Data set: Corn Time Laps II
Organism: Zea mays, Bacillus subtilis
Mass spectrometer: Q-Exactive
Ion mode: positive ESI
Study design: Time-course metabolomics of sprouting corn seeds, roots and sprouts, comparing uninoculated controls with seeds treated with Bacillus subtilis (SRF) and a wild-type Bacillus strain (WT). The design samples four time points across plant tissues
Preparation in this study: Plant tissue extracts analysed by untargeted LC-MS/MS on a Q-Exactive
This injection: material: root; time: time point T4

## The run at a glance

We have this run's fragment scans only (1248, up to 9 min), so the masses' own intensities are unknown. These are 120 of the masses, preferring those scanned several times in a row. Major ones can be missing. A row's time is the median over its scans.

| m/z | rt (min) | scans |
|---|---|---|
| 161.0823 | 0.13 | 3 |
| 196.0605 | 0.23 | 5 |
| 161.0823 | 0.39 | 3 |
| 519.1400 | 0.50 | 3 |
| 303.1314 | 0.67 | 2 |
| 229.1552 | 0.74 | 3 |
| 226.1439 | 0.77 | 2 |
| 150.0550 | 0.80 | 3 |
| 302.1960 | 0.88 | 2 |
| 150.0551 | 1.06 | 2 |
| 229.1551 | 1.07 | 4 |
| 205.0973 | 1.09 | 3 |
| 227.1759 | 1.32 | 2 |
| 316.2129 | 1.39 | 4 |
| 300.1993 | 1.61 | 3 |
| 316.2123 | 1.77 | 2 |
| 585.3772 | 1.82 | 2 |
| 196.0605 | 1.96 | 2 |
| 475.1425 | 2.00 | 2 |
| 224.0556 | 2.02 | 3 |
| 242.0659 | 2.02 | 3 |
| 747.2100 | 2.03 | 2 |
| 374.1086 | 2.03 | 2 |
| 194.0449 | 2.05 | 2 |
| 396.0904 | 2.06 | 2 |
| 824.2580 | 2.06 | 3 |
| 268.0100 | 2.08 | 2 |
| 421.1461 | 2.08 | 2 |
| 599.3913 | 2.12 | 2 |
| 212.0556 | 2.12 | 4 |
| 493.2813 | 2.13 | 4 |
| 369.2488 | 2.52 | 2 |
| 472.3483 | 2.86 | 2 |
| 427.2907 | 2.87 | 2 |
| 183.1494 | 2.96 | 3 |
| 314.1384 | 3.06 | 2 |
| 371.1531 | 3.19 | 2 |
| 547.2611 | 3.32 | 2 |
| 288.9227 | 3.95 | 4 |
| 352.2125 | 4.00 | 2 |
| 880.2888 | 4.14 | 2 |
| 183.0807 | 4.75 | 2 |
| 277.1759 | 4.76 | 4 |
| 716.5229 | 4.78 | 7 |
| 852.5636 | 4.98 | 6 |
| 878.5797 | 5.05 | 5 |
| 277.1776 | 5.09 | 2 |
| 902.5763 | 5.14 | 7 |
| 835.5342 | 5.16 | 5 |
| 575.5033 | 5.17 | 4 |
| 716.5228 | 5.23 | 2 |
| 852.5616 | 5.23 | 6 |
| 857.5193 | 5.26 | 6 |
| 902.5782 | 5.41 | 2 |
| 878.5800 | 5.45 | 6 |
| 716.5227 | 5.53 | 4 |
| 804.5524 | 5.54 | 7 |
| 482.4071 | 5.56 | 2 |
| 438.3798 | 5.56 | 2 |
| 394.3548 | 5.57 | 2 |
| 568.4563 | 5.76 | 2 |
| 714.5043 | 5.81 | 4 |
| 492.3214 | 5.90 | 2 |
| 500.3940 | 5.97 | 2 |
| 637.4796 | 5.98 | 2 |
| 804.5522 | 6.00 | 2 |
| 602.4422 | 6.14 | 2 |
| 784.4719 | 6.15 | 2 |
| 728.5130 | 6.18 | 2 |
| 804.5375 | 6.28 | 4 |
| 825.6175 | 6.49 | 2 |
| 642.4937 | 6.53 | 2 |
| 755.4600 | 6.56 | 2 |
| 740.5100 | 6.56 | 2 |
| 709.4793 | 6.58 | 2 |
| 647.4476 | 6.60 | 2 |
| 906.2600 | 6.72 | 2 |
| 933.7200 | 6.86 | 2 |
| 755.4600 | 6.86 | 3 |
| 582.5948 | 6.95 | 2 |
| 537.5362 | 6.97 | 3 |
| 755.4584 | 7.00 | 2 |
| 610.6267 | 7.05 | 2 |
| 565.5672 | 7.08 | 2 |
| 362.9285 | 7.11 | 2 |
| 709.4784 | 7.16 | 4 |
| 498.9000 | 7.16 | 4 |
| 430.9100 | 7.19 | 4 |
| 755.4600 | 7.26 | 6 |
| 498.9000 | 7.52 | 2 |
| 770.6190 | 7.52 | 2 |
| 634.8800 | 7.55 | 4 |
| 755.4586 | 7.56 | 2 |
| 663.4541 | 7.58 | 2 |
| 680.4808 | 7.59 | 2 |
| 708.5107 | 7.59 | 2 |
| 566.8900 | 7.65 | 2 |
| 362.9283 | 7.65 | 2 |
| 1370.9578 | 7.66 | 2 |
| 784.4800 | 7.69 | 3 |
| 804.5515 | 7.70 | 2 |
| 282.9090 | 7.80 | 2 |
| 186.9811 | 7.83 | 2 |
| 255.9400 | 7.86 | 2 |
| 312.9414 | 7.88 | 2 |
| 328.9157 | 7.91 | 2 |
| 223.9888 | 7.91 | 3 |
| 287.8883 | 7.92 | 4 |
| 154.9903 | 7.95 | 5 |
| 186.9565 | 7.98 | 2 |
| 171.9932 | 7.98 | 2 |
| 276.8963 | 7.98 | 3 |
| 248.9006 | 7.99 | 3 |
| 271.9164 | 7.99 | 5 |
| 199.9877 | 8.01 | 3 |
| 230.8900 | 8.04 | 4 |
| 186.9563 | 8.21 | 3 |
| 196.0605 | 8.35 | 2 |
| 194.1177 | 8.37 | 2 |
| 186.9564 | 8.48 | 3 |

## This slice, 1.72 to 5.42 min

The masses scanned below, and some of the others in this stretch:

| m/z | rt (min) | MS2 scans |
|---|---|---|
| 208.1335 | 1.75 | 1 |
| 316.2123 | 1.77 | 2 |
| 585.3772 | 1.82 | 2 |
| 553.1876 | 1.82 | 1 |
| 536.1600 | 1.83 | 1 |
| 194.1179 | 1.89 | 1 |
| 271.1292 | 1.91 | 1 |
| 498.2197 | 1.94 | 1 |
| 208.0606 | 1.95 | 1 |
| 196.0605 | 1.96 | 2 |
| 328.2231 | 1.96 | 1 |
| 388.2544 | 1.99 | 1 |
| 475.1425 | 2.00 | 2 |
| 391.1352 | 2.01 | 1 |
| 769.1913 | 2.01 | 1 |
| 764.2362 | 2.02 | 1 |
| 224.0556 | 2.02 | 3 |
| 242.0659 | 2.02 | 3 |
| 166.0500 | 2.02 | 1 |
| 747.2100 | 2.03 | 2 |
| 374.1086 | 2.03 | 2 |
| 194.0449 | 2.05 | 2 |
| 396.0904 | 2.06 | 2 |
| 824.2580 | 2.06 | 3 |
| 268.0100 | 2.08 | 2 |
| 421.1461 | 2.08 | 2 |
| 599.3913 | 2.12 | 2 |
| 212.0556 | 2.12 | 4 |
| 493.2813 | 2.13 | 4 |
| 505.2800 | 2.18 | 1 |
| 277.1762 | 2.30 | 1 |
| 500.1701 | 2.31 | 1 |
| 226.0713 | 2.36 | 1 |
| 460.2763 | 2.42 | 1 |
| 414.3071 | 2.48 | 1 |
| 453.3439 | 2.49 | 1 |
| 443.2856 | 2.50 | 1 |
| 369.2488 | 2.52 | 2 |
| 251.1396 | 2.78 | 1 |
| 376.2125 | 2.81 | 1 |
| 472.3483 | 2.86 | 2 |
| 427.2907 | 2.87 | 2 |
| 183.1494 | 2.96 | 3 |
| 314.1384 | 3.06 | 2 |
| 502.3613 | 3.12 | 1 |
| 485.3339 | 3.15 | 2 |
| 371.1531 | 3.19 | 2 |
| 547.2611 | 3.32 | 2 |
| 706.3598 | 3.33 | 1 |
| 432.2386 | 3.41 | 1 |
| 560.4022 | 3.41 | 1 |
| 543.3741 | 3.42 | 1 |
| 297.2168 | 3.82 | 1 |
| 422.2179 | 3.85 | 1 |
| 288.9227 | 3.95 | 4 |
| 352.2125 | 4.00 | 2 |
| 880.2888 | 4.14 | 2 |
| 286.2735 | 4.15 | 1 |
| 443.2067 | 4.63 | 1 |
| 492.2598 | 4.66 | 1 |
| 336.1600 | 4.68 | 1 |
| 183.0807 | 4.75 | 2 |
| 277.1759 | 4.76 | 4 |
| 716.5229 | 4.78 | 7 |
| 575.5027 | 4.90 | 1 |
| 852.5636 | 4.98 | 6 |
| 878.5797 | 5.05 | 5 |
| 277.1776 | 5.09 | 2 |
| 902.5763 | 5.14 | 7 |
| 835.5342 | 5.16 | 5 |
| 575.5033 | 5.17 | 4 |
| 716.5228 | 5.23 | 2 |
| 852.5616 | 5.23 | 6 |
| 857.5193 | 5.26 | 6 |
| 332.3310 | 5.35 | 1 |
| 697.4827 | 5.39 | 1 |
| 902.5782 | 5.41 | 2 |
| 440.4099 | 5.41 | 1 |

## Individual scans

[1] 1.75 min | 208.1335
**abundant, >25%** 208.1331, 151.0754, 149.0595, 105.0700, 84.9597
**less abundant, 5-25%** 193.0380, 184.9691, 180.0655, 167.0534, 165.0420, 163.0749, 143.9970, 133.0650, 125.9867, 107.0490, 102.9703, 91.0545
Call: Ion formula C12H18NO2+; adduct and structure open.
Assigned peaks:
- 91.0545 = C7H7+
- 105.0700 = C8H9+
- 107.0490 = C7H7O+
- 133.0650 = C9H9O+ loss of C3H9NO
- 149.0595 = C9H9O2+ loss of C3H9N
- 151.0754 = C9H11O2+ loss of C3H7N
- 163.0749 = C10H11O2+ loss of C2H7N
- 208.1331 = C12H18NO2+ (precursor)

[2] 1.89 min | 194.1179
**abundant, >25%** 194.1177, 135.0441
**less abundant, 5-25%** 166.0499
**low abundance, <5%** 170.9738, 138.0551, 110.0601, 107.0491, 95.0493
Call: Ion formula C11H16NO2+; adduct and structure open.
Assigned peaks:
- 107.0491 = C7H7O+ loss of C4H9NO
- 110.0601 = C6H8NO+ loss of C5H8O
- 135.0441 = C8H7O2+ loss of C3H9N
- 194.1177 = C11H16NO2+ (precursor)

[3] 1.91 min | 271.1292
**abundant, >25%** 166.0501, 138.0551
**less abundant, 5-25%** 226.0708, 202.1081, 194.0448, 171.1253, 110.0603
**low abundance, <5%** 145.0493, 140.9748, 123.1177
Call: Best ion formula, uncertain: C12H19N2O5+.
Assigned peaks:
- 110.0603 = C6H8NO+
- 138.0551 = C7H8NO2+
- 166.0501 = C8H8NO3+
- 194.0448 = C9H8NO4+
- 202.1081 = C9H16NO4+ loss of C3H3NO
- 226.0708 = C10H12NO5+ loss of C2H7N

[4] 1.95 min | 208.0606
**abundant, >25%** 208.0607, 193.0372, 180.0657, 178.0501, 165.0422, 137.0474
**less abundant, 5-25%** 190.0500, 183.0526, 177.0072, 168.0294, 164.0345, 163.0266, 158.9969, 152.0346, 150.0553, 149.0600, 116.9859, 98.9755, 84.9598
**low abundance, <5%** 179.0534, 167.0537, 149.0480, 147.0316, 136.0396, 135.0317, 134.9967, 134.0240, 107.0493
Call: Ion formula C10H10NO4+; adduct and structure open.
Assigned peaks:
- 137.0474 = C7H7NO2+•
- 149.0600 = C9H9O2+ loss of CHNO2
- 150.0553 = C8H8NO2+ loss of C2H2O2
- 152.0346 = C7H6NO3+ loss of C3H4O
- 163.0266 = C8H5NO3+•
- 164.0345 = C8H6NO3+ loss of C2H4O
- 165.0422 = C8H7NO3+•
- 168.0294 = C7H6NO4+ loss of C3H4
- 178.0501 = C9H8NO3+ loss of CH2O
- 180.0657 = C9H10NO3+ loss of CO
- 183.0526 = C8H9NO4+•
- 190.0500 = C10H8NO3+ loss of H2O
- 193.0372 = C9H7NO4+•
- 208.0607 = C10H10NO4+ (precursor)

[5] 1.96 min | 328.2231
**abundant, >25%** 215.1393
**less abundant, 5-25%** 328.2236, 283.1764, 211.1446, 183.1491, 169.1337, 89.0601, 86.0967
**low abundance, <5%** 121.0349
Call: Ion C16H30N3O4+, likely [M+H]+ of C16H29N3O4; structure open.
Assigned peaks:
- 86.0967 = C5H12N+
- 169.1337 = C9H17N2O+
- 183.1491 = C10H19N2O+
- 211.1446 = C11H19N2O2+
- 215.1393 = C10H19N2O3+
- 328.2236 = C16H30N3O4+ (precursor)
Ranked candidates for C16H29N3O4 [M+H]+:
- Ile-Pro-Val, CCC(C)C(N)C(=O)N1CCCC1C(=O)NC(C(=O)O)C(C)C: 0.45
- Leu-Pro-Val, CC(C)CC(N)C(=O)N1CCCC1C(=O)NC(C(=O)O)C(C)C: 0.07
- not listed: 0.48

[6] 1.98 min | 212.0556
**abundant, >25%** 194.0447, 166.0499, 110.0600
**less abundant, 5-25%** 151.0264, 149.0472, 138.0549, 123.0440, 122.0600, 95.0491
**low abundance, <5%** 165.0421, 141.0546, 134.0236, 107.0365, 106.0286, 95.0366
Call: Ion formula C9H10NO5+; adduct and structure open.
Assigned peaks:
- 95.0491 = C6H7O+
- 110.0600 = C6H8NO+
- 122.0600 = C7H8NO+ loss of C2H2O4
- 123.0440 = C7H7O2+ loss of C2H3NO3
- 138.0549 = C7H8NO2+ loss of C2H2O3
- 166.0499 = C8H8NO3+ loss of CH2O2
- 194.0447 = C9H8NO4+ loss of H2O

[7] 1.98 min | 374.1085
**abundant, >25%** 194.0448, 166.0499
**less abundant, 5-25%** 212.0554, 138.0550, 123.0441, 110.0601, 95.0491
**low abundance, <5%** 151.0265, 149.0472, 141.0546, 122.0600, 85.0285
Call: Tentative: DIMBOA + O-Hex (C15H19NO10, [M+H]+), C(O)C1OC(OC2Oc3cc(OC)ccc3N(O)C2=O)C(O)C(O)C1O, or a close isomer.
Assigned peaks:
- 85.0285 = C4H5O2+
- 95.0491 = C6H7O+
- 110.0601 = C6H8NO+
- 122.0600 = C7H8NO+
- 138.0550 = C7H8NO2+
- 166.0499 = C8H8NO3+
- 194.0448 = C9H8NO4+
- 212.0554 = C9H10NO5+

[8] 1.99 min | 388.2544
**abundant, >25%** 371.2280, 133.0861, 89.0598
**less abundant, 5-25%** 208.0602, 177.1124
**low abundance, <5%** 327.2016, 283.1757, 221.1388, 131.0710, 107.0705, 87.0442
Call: Octaethylene glycol, OCCOCCOCCOCCOCCOCCOCCOCCO; C16H34O9, [M+NH4]+. No standard was run. Likely class: Organooxygen compounds.
Assigned peaks:
- 87.0442 = C4H7O2+
- 89.0598 = C4H9O2+ (*CCOCCO)
- 133.0861 = C6H13O3+ (*CCOCCOCCO)
- 177.1124 = C8H17O4+ (*CCOCCOCCOCCO)
- 371.2280 = C16H35O9+ loss of NH3
Ranked candidates for C16H34O9 [M+NH4]+:
- Octaethylene glycol, OCCOCCOCCOCCOCCOCCOCCOCCO: 0.91
- not listed: 0.09

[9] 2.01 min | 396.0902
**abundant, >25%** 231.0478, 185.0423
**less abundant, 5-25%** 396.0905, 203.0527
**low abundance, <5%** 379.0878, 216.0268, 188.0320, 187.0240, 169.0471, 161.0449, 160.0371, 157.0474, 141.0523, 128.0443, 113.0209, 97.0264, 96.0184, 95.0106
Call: Elutes with scan 7, and together they fit one molecule, C15H19NO10, as [M+H]+ there and [M+Na]+ here. Likely DIMBOA + O-Hex, COc1ccc2c(c1)OC(OC1OC(CO)C(O)C(O)C1O)C(=O)N2O or a close isomer (C15H19NO10, [M+Na]+).
Assigned peaks:
- 185.0423 = C6H10NaO5+
- 203.0527 = C6H12NaO6+
- 231.0478 = C7H12NaO7+
- 396.0905 = C15H19NNaO10+ (precursor)

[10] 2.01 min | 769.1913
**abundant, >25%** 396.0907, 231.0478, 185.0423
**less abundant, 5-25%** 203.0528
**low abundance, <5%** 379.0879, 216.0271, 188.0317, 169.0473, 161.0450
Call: Elutes with scan 9, and together they fit one molecule, C15H19NO10, as [M+Na]+ there and [2M+Na]+ here. The ion is then C30H38N2NaO20+.
Assigned peaks:
- 185.0423 = C6H10NaO5+
- 203.0528 = C6H12NaO6+
- 216.0271 = C9H7NNaO4+
- 231.0478 = C7H12NaO7+
- 396.0907 = C15H19NNaO10+

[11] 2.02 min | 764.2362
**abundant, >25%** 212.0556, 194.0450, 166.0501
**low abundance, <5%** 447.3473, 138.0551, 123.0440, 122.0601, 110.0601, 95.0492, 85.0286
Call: Appears at about the same time as scan 7, and together they fit one molecule, C15H19NO10, as [M+H]+ there and [2M+NH4]+ here. [2M+NH4]+ of C15H19NO10; a weak lead is DIMBOA + O-Hex, COc1ccc2c(c1)OC(OC1OC(CO)C(O)C(O)C1O)C(=O)N2O or something close to it. Another ion of the same compound would help confirm this.
Assigned peaks:
- 166.0501 = C8H8NO3+
- 194.0450 = C9H8NO4+
- 212.0556 = C9H10NO5+

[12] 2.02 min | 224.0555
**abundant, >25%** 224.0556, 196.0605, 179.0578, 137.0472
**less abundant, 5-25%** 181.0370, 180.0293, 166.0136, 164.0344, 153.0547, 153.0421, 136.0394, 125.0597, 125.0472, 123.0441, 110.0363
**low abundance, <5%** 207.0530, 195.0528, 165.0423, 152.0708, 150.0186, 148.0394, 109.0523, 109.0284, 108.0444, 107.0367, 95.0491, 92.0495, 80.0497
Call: Ion formula C10H10NO5+; adduct and structure open.
Assigned peaks:
- 108.0444 = C6H6NO+
- 110.0363 = C6H6O2+•
- 123.0441 = C7H7O2+
- 125.0597 = C7H9O2+ loss of C3HNO3
- 136.0394 = C7H6NO2+ loss of C3H4O3
- 137.0472 = C7H7NO2+•
- 148.0394 = C8H6NO2+ loss of C2H4O3
- 153.0421 = C7H7NO3+•
- 153.0547 = C8H9O3+ loss of C2HNO2
- 164.0344 = C8H6NO3+ loss of C2H4O2
- 166.0136 = C7H4NO4+ loss of C3H6O
- 179.0578 = C9H9NO3+•
- 180.0293 = C8H6NO4+ loss of C2H4O
- 181.0370 = C8H7NO4+•
- 196.0605 = C9H10NO4+ loss of CO
- 224.0556 = C10H10NO5+ (precursor)

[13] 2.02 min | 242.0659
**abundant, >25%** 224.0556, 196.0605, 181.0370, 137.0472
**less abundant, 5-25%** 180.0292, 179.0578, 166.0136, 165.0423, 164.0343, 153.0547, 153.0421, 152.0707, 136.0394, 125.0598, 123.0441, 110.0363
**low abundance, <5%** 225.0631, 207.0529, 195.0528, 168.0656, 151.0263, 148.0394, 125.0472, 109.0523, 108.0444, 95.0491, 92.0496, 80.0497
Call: Ion formula C10H12NO6+; adduct and structure open.
Assigned peaks:
- 110.0363 = C6H6O2+•
- 123.0441 = C7H7O2+
- 125.0598 = C7H9O2+
- 136.0394 = C7H6NO2+
- 137.0472 = C7H7NO2+•
- 152.0707 = C8H10NO2+ loss of C2H2O4
- 153.0547 = C8H9O3+ loss of C2H3NO3
- 164.0343 = C8H6NO3+ loss of C2H6O3
- 166.0136 = C7H4NO4+ loss of C3H8O2
- 168.0656 = C8H10NO3+ loss of C2H2O3
- 179.0578 = C9H9NO3+•
- 180.0292 = C8H6NO4+ loss of C2H6O2
- 181.0370 = C8H7NO4+•
- 196.0605 = C9H10NO4+ loss of CH2O2
- 224.0556 = C10H10NO5+ loss of H2O

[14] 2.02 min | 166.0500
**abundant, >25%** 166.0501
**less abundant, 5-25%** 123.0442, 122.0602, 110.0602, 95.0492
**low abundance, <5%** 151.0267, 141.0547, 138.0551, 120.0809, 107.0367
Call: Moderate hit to Coixol, COc1ccc2[nH]c(=O)oc2c1; C8H7NO3 as [M+H]+. The formula is firmer than the structure.
Assigned peaks:
- 95.0492 = C6H7O+ loss of C2HNO2
- 110.0602 = C6H8NO+ loss of C2O2
- 122.0602 = C7H8NO+ loss of CO2
- 123.0442 = C7H7O2+ loss of HNCO
- 138.0551 = C7H8NO2+ loss of CO
- 151.0267 = C7H5NO3+•
- 166.0501 = C8H8NO3+ (precursor)

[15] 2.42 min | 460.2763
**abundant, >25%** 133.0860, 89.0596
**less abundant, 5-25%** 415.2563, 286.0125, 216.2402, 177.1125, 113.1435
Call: Ion C19H42NO11+, likely [M+NH4]+ of C19H38O11; structure open.
Assigned peaks:
- 89.0596 = C4H9O2+
- 133.0860 = C6H13O3+
- 177.1125 = C8H17O4+
Ranked candidates for C19H38O11 [M+NH4]+:
- O=COCCOCCOCCOCCOCCOCCOCCOCCOCCO (in silico): 0.18
- O=C(O)CCOCCOCCOCCOCCOCCOCCOCCOCCO: 0.12
- not listed: 0.70

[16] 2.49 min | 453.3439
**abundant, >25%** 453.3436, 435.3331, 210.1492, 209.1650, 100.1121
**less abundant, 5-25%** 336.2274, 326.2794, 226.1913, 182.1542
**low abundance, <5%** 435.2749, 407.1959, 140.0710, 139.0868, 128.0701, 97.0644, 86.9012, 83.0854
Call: Ion formula C24H45N4O4+; adduct and structure open.
Assigned peaks:
- 100.1121 = C6H14N+
- 128.0701 = C6H10NO2+
- 139.0868 = C7H11N2O+
- 140.0710 = C7H10NO2+
- 182.1542 = C11H20NO+
- 209.1650 = C12H21N2O+
- 210.1492 = C12H20NO2+
- 226.1913 = C12H24N3O+
- 326.2794 = C18H36N3O2+
- 336.2274 = C18H30N3O3+
- 435.3331 = C24H43N4O3+ loss of H2O
- 453.3436 = C24H45N4O4+ (precursor)

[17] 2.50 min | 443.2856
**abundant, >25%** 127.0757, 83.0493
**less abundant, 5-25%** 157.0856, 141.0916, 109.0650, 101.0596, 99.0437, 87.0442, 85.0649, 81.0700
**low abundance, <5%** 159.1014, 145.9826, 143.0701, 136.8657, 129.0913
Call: Best ion formula, uncertain: C20H43O10+.
Assigned peaks:
- 81.0700 = C6H9+
- 83.0493 = C5H7O+
- 85.0649 = C5H9O+
- 87.0442 = C4H7O2+
- 99.0437 = C5H7O2+
- 101.0596 = C5H9O2+
- 109.0650 = C7H9O+
- 127.0757 = C7H11O2+
- 141.0916 = C8H13O2+
- 157.0856 = C8H13O3+
- 159.1014 = C8H15O3+

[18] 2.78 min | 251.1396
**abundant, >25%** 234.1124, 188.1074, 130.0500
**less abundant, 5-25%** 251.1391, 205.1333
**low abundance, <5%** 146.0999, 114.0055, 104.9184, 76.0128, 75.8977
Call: Ion C13H19N2O3+, likely [M+H]+ of C13H18N2O3; structure open.
Assigned peaks:
- 130.0500 = C5H8NO3+
- 188.1074 = C12H14NO+ loss of CH5NO2
- 205.1333 = C12H17N2O+ loss of CH2O2
- 234.1124 = C13H16NO3+ loss of NH3
- 251.1391 = C13H19N2O3+ (precursor)
Ranked candidates for C13H18N2O3 [M+H]+:
- Cc1cccc(C)c1NC(CCC(N)=O)C(=O)O (in silico): 0.15
- 5-amino-5-oxo-2-(2-phenylethylamino)pentanoic acid, NC(=O)CCC(NCCc1ccccc1)C(=O)O: 0.07
- not listed: 0.78

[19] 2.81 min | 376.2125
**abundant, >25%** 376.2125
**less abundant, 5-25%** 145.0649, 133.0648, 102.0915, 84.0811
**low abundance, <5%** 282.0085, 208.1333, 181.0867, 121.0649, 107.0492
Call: Ion formula C21H30NO5+; adduct and structure open.
Assigned peaks:
- 84.0811 = C5H10N+
- 102.0915 = C5H12NO+
- 107.0492 = C7H7O+
- 121.0649 = C8H9O+
- 133.0648 = C9H9O+
- 145.0649 = C10H9O+
- 181.0867 = C10H13O3+
- 208.1333 = C12H18NO2+
- 376.2125 = C21H30NO5+ (precursor)

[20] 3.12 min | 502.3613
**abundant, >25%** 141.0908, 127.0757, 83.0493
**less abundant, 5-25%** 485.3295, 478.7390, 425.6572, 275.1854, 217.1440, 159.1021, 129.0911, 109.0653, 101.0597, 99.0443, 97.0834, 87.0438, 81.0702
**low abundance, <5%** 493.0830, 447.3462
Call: Ion C23H52NO10+, likely [M+NH4]+ of C23H48O10; structure open.
Assigned peaks:
- 81.0702 = C6H9+
- 83.0493 = C5H7O+
- 87.0438 = C4H7O2+
- 99.0443 = C5H7O2+
- 101.0597 = C5H9O2+
- 109.0653 = C7H9O+
- 127.0757 = C7H11O2+
- 129.0911 = C7H13O2+
- 141.0908 = C8H13O2+
- 159.1021 = C8H15O3+
- 217.1440 = C11H21O4+
- 275.1854 = C14H27O5+

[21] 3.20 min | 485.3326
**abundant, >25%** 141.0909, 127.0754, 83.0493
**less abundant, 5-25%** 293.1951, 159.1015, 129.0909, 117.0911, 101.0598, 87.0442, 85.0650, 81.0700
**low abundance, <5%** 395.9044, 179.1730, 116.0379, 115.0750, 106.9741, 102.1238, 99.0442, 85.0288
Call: Elutes with scan 20, and together they fit one molecule, C23H48O10, as [M+NH4]+ there and [M+H]+ here. That would make the ion C23H49O10+.
Assigned peaks:
- 81.0700 = C6H9+
- 83.0493 = C5H7O+
- 85.0288 = C4H5O2+
- 85.0650 = C5H9O+
- 87.0442 = C4H7O2+
- 99.0442 = C5H7O2+
- 101.0598 = C5H9O2+
- 115.0750 = C6H11O2+
- 117.0911 = C6H13O2+
- 127.0754 = C7H11O2+
- 129.0909 = C7H13O2+
- 141.0909 = C8H13O2+
- 159.1015 = C8H15O3+
- 293.1951 = C14H29O6+

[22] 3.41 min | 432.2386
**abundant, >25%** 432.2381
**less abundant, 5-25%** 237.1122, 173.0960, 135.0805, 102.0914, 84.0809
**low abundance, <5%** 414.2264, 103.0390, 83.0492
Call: Ion C24H34NO6+, likely [M+H]+ of C24H33NO6; structure open.
Assigned peaks:
- 84.0809 = C5H10N+
- 102.0914 = C5H12NO+
- 135.0805 = C9H11O+
- 173.0960 = C12H13O+
- 237.1122 = C13H17O4+
- 414.2264 = C24H32NO5+ loss of H2O
- 432.2381 = C24H34NO6+ (precursor)

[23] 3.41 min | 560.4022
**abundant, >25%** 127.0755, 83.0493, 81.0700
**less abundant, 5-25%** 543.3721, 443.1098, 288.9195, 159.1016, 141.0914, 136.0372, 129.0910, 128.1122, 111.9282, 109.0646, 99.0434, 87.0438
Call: Ion C26H58NO11+, likely [M+NH4]+ of C26H54O11; structure open.
Assigned peaks:
- 81.0700 = C6H9+
- 83.0493 = C5H7O+
- 87.0438 = C4H7O2+
- 99.0434 = C5H7O2+
- 109.0646 = C7H9O+
- 127.0755 = C7H11O2+
- 129.0910 = C7H13O2+
- 141.0914 = C8H13O2+
- 159.1016 = C8H15O3+
- 543.3721 = C26H55O11+ loss of NH3

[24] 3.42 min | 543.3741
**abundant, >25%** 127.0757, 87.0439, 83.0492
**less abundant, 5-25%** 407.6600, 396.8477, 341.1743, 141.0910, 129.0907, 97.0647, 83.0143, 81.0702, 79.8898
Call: Appears at about the same time as scan 23, and the two masses fit one molecule, C26H54O11, as [M+NH4]+ there and [M+H]+ here. The ion is then C26H55O11+.
Assigned peaks:
- 81.0702 = C6H9+
- 83.0492 = C5H7O+
- 87.0439 = C4H7O2+
- 97.0647 = C6H9O+
- 127.0757 = C7H11O2+
- 129.0907 = C7H13O2+
- 141.0910 = C8H13O2+

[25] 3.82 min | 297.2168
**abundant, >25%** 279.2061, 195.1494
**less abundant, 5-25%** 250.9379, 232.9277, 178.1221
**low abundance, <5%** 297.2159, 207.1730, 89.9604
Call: Ion C16H29N2O3+, likely [M+H]+ of C16H28N2O3; structure open.
Assigned peaks:
- 178.1221 = C11H16NO+
- 195.1494 = C11H19N2O+
- 279.2061 = C16H27N2O2+ loss of H2O
- 297.2159 = C16H29N2O3+ (precursor)

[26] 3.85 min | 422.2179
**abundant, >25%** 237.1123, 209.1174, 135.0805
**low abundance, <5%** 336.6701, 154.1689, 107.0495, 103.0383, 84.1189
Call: Ion C22H32NO7+, likely [M+NH4]+ of C22H28O7; structure open.
Assigned peaks:
- 103.0383 = C4H7O3+
- 107.0495 = C7H7O+
- 135.0805 = C9H11O+
- 209.1174 = C12H17O3+
- 237.1123 = C13H17O4+
Ranked candidates for C22H28O7 [M+NH4]+:
- CC(C)(c1ccc(OCC(O)CO)cc1)c1ccc(OCC(O)COC=O)cc1 (in silico): 0.19
- CC(C)(c1ccc(OCC(O)CO)cc1)c1ccc(OCC(CO)OC=O)cc1 (in silico): 0.03
- not listed: 0.78

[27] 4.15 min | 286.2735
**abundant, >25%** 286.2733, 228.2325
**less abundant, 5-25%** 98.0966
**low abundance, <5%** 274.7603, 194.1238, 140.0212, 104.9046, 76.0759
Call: Ion C17H36NO2+, likely [M+H]+ of C17H35NO2; structure open.
Assigned peaks:
- 76.0759 = C3H10NO+
- 98.0966 = C6H12N+
- 228.2325 = C14H30NO+ loss of C3H6O
- 286.2733 = C17H36NO2+ (precursor)

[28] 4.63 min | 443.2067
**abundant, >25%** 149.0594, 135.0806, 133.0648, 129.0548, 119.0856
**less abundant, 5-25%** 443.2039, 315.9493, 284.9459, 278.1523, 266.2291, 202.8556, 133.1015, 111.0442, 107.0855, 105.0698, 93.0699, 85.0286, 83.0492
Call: Best ion formula, uncertain: C25H31O7+.
Assigned peaks:
- 83.0492 = C5H7O+
- 85.0286 = C4H5O2+
- 93.0699 = C7H9+
- 105.0698 = C8H9+
- 107.0855 = C8H11+
- 111.0442 = C6H7O2+
- 119.0856 = C9H11+
- 129.0548 = C6H9O3+
- 133.0648 = C9H9O+
- 133.1015 = C10H13+
- 135.0806 = C9H11O+
- 149.0594 = C9H9O2+
- 443.2039 = C25H31O7+ (precursor)

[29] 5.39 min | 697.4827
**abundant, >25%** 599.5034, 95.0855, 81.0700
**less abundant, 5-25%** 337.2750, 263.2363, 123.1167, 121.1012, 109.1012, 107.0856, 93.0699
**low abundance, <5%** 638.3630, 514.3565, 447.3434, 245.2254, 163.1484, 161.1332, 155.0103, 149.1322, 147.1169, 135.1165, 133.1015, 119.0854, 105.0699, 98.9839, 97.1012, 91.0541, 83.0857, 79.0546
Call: Ion C39H70O8P+, likely [M+H]+ of C39H69O8P; structure open.
Assigned peaks:
- 79.0546 = C6H7+
- 81.0700 = C6H9+
- 93.0699 = C7H9+
- 95.0855 = C7H11+
- 98.9839 = H4O4P+
- 107.0856 = C8H11+
- 109.1012 = C8H13+
- 121.1012 = C9H13+
- 123.1167 = C9H15+
- 135.1165 = C10H15+
- 155.0103 = C3H8O5P+
- 263.2363 = C18H31O+
- 337.2750 = C21H37O3+
- 599.5034 = C39H67O4+ loss of H3PO4

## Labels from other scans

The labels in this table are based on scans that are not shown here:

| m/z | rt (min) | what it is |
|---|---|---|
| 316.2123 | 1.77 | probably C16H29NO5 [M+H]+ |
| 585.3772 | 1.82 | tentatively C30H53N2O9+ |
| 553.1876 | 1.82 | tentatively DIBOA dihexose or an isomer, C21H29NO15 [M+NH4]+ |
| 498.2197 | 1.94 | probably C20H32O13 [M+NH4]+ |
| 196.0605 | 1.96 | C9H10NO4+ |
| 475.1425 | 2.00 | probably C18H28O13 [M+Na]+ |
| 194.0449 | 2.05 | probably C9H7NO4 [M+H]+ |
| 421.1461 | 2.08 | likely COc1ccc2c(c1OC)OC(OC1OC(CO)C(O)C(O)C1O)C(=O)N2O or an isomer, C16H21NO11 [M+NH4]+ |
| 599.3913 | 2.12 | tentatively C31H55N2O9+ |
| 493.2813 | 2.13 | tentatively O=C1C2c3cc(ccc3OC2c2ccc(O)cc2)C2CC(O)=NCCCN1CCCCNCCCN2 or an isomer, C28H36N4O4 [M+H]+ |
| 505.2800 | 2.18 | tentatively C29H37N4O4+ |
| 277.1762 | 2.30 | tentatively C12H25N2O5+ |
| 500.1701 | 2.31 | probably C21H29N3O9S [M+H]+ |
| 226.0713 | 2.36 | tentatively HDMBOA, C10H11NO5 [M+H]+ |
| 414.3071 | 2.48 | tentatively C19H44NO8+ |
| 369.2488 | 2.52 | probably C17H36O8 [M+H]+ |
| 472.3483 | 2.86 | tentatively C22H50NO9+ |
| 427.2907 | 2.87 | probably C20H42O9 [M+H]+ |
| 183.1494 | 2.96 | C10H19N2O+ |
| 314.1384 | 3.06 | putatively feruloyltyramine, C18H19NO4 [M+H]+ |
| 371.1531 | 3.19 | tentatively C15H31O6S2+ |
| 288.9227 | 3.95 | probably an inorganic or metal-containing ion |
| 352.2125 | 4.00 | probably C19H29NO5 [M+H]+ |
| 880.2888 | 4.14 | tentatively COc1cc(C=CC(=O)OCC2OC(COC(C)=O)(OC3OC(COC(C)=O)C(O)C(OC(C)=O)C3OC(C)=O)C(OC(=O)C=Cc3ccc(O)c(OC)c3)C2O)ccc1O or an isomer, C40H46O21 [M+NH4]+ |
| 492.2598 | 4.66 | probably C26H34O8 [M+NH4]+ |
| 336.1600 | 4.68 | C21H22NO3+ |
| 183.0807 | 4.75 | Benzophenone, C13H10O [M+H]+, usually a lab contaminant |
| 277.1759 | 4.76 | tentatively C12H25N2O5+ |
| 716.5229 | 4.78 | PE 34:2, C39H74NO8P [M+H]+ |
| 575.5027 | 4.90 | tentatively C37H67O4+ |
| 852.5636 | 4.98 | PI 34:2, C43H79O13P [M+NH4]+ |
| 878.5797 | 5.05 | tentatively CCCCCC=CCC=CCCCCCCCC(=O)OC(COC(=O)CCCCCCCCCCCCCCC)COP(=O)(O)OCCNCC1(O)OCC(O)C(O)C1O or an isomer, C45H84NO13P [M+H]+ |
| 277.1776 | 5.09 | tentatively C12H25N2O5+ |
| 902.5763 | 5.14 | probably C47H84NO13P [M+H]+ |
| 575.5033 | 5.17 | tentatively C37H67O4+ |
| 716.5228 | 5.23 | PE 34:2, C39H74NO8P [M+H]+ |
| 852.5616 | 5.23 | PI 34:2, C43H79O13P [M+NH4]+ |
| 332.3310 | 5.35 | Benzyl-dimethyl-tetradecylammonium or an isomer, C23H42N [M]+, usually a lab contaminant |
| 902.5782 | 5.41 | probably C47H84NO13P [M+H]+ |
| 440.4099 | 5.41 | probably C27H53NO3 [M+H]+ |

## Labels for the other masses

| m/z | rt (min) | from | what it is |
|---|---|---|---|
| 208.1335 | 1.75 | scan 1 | C12H18NO2+ |
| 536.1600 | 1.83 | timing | probably [M+H]+ of the molecule that gives 553.1876 (tentatively DIBOA dihexose or an isomer) |
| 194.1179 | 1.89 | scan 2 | C11H16NO2+ |
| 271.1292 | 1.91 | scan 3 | tentatively C12H19N2O5+ |
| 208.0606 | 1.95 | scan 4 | C10H10NO4+ |
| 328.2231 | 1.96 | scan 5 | probably C16H29N3O4 [M+H]+ |
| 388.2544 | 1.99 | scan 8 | Octaethylene glycol, C16H34O9 [M+NH4]+, usually a lab contaminant |
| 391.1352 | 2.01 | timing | probably [M+NH4]+ of the molecule that gives 396.0904 (likely DIMBOA + O-Hex or an isomer) |
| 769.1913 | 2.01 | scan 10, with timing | probably [2M+Na]+ of the molecule that gives 396.0904 (likely DIMBOA + O-Hex or an isomer) |
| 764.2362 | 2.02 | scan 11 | tentatively DIMBOA + O-Hex or an isomer, C15H19NO10 [2M+NH4]+ |
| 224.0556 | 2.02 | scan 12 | C10H10NO5+ |
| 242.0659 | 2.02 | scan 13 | C10H12NO6+ |
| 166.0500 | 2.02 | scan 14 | tentatively Coixol or an isomer, C8H7NO3 [M+H]+ |
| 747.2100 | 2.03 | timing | probably [2M+H]+ of the molecule that gives 764.2362 (tentatively DIMBOA + O-Hex or an isomer) |
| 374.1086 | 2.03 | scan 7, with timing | probably [M+H]+ of the molecule that gives 396.0904 (likely DIMBOA + O-Hex or an isomer) |
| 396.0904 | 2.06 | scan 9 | likely DIMBOA + O-Hex or an isomer, C15H19NO10 [M+Na]+ |
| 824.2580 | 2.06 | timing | probably [2M+NH4]+ of the molecule that gives 421.1461 (C16H21NO11) |
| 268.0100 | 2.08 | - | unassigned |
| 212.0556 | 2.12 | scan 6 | C9H10NO5+ |
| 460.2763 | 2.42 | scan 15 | probably C19H38O11 [M+NH4]+ |
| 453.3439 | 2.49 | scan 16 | C24H45N4O4+ |
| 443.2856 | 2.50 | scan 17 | tentatively C20H43O10+ |
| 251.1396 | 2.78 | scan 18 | probably C13H18N2O3 [M+H]+ |
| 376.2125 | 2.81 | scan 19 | C21H30NO5+ |
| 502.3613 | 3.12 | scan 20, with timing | probably [M+NH4]+ of the molecule that gives 485.3339 (C23H48O10) |
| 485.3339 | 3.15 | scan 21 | probably C23H48O10 [M+H]+ |
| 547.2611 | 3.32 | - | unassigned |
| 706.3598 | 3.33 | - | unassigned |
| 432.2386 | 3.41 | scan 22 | probably C24H33NO6 [M+H]+ |
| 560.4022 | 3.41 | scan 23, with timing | probably [M+NH4]+ of the molecule that gives 543.3741 (C26H54O11) |
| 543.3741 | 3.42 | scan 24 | probably C26H54O11 [M+H]+ |
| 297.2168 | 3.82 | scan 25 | probably C16H28N2O3 [M+H]+ |
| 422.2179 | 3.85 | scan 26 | probably C22H28O7 [M+NH4]+ |
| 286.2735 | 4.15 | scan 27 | probably C17H35NO2 [M+H]+ |
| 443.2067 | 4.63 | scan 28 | tentatively C25H31O7+ |
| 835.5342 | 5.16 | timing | probably [M+H]+ of the molecule that gives 852.5616 (PI 34:2) |
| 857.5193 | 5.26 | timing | probably [M+Na]+ of the molecule that gives 852.5616 (PI 34:2) |
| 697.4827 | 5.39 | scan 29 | probably C39H69O8P [M+H]+ |

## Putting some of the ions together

- At 1.82 min, 2 masses probably come from one molecule, tentatively DIBOA dihexose or an isomer (C21H29NO15): 553.1876 [M+NH4]+ and 536.1600 [M+H]+.
- At 2.02 min, 2 masses probably come from one molecule, tentatively DIMBOA + O-Hex or an isomer (C15H19NO10): 764.2362 [2M+NH4]+ and 747.2100 [2M+H]+.
- At 2.06 min, 4 masses probably come from one molecule, likely DIMBOA + O-Hex or an isomer (C15H19NO10): 396.0904 [M+Na]+, 374.1086 [M+H]+, 391.1352 [M+NH4]+ and 769.1913 [2M+Na]+.
- At 2.08 min, 2 masses probably come from one molecule, likely COc1ccc2c(c1OC)OC(OC1OC(CO)C(O)C(O)C1O)C(=O)N2O or an isomer (C16H21NO11): 421.1461 [M+NH4]+ and 824.2580 [2M+NH4]+.
- At 3.15 min, 2 masses probably come from one molecule, C23H48O10: 485.3339 [M+H]+ and 502.3613 [M+NH4]+.
- At 3.42 min, 2 masses probably come from one molecule, C26H54O11: 543.3741 [M+H]+ and 560.4022 [M+NH4]+.
- At 5.23 min, 3 masses probably come from one molecule, PI 34:2 (C43H79O13P): 852.5616 [M+NH4]+, 835.5342 [M+H]+ and 857.5193 [M+Na]+.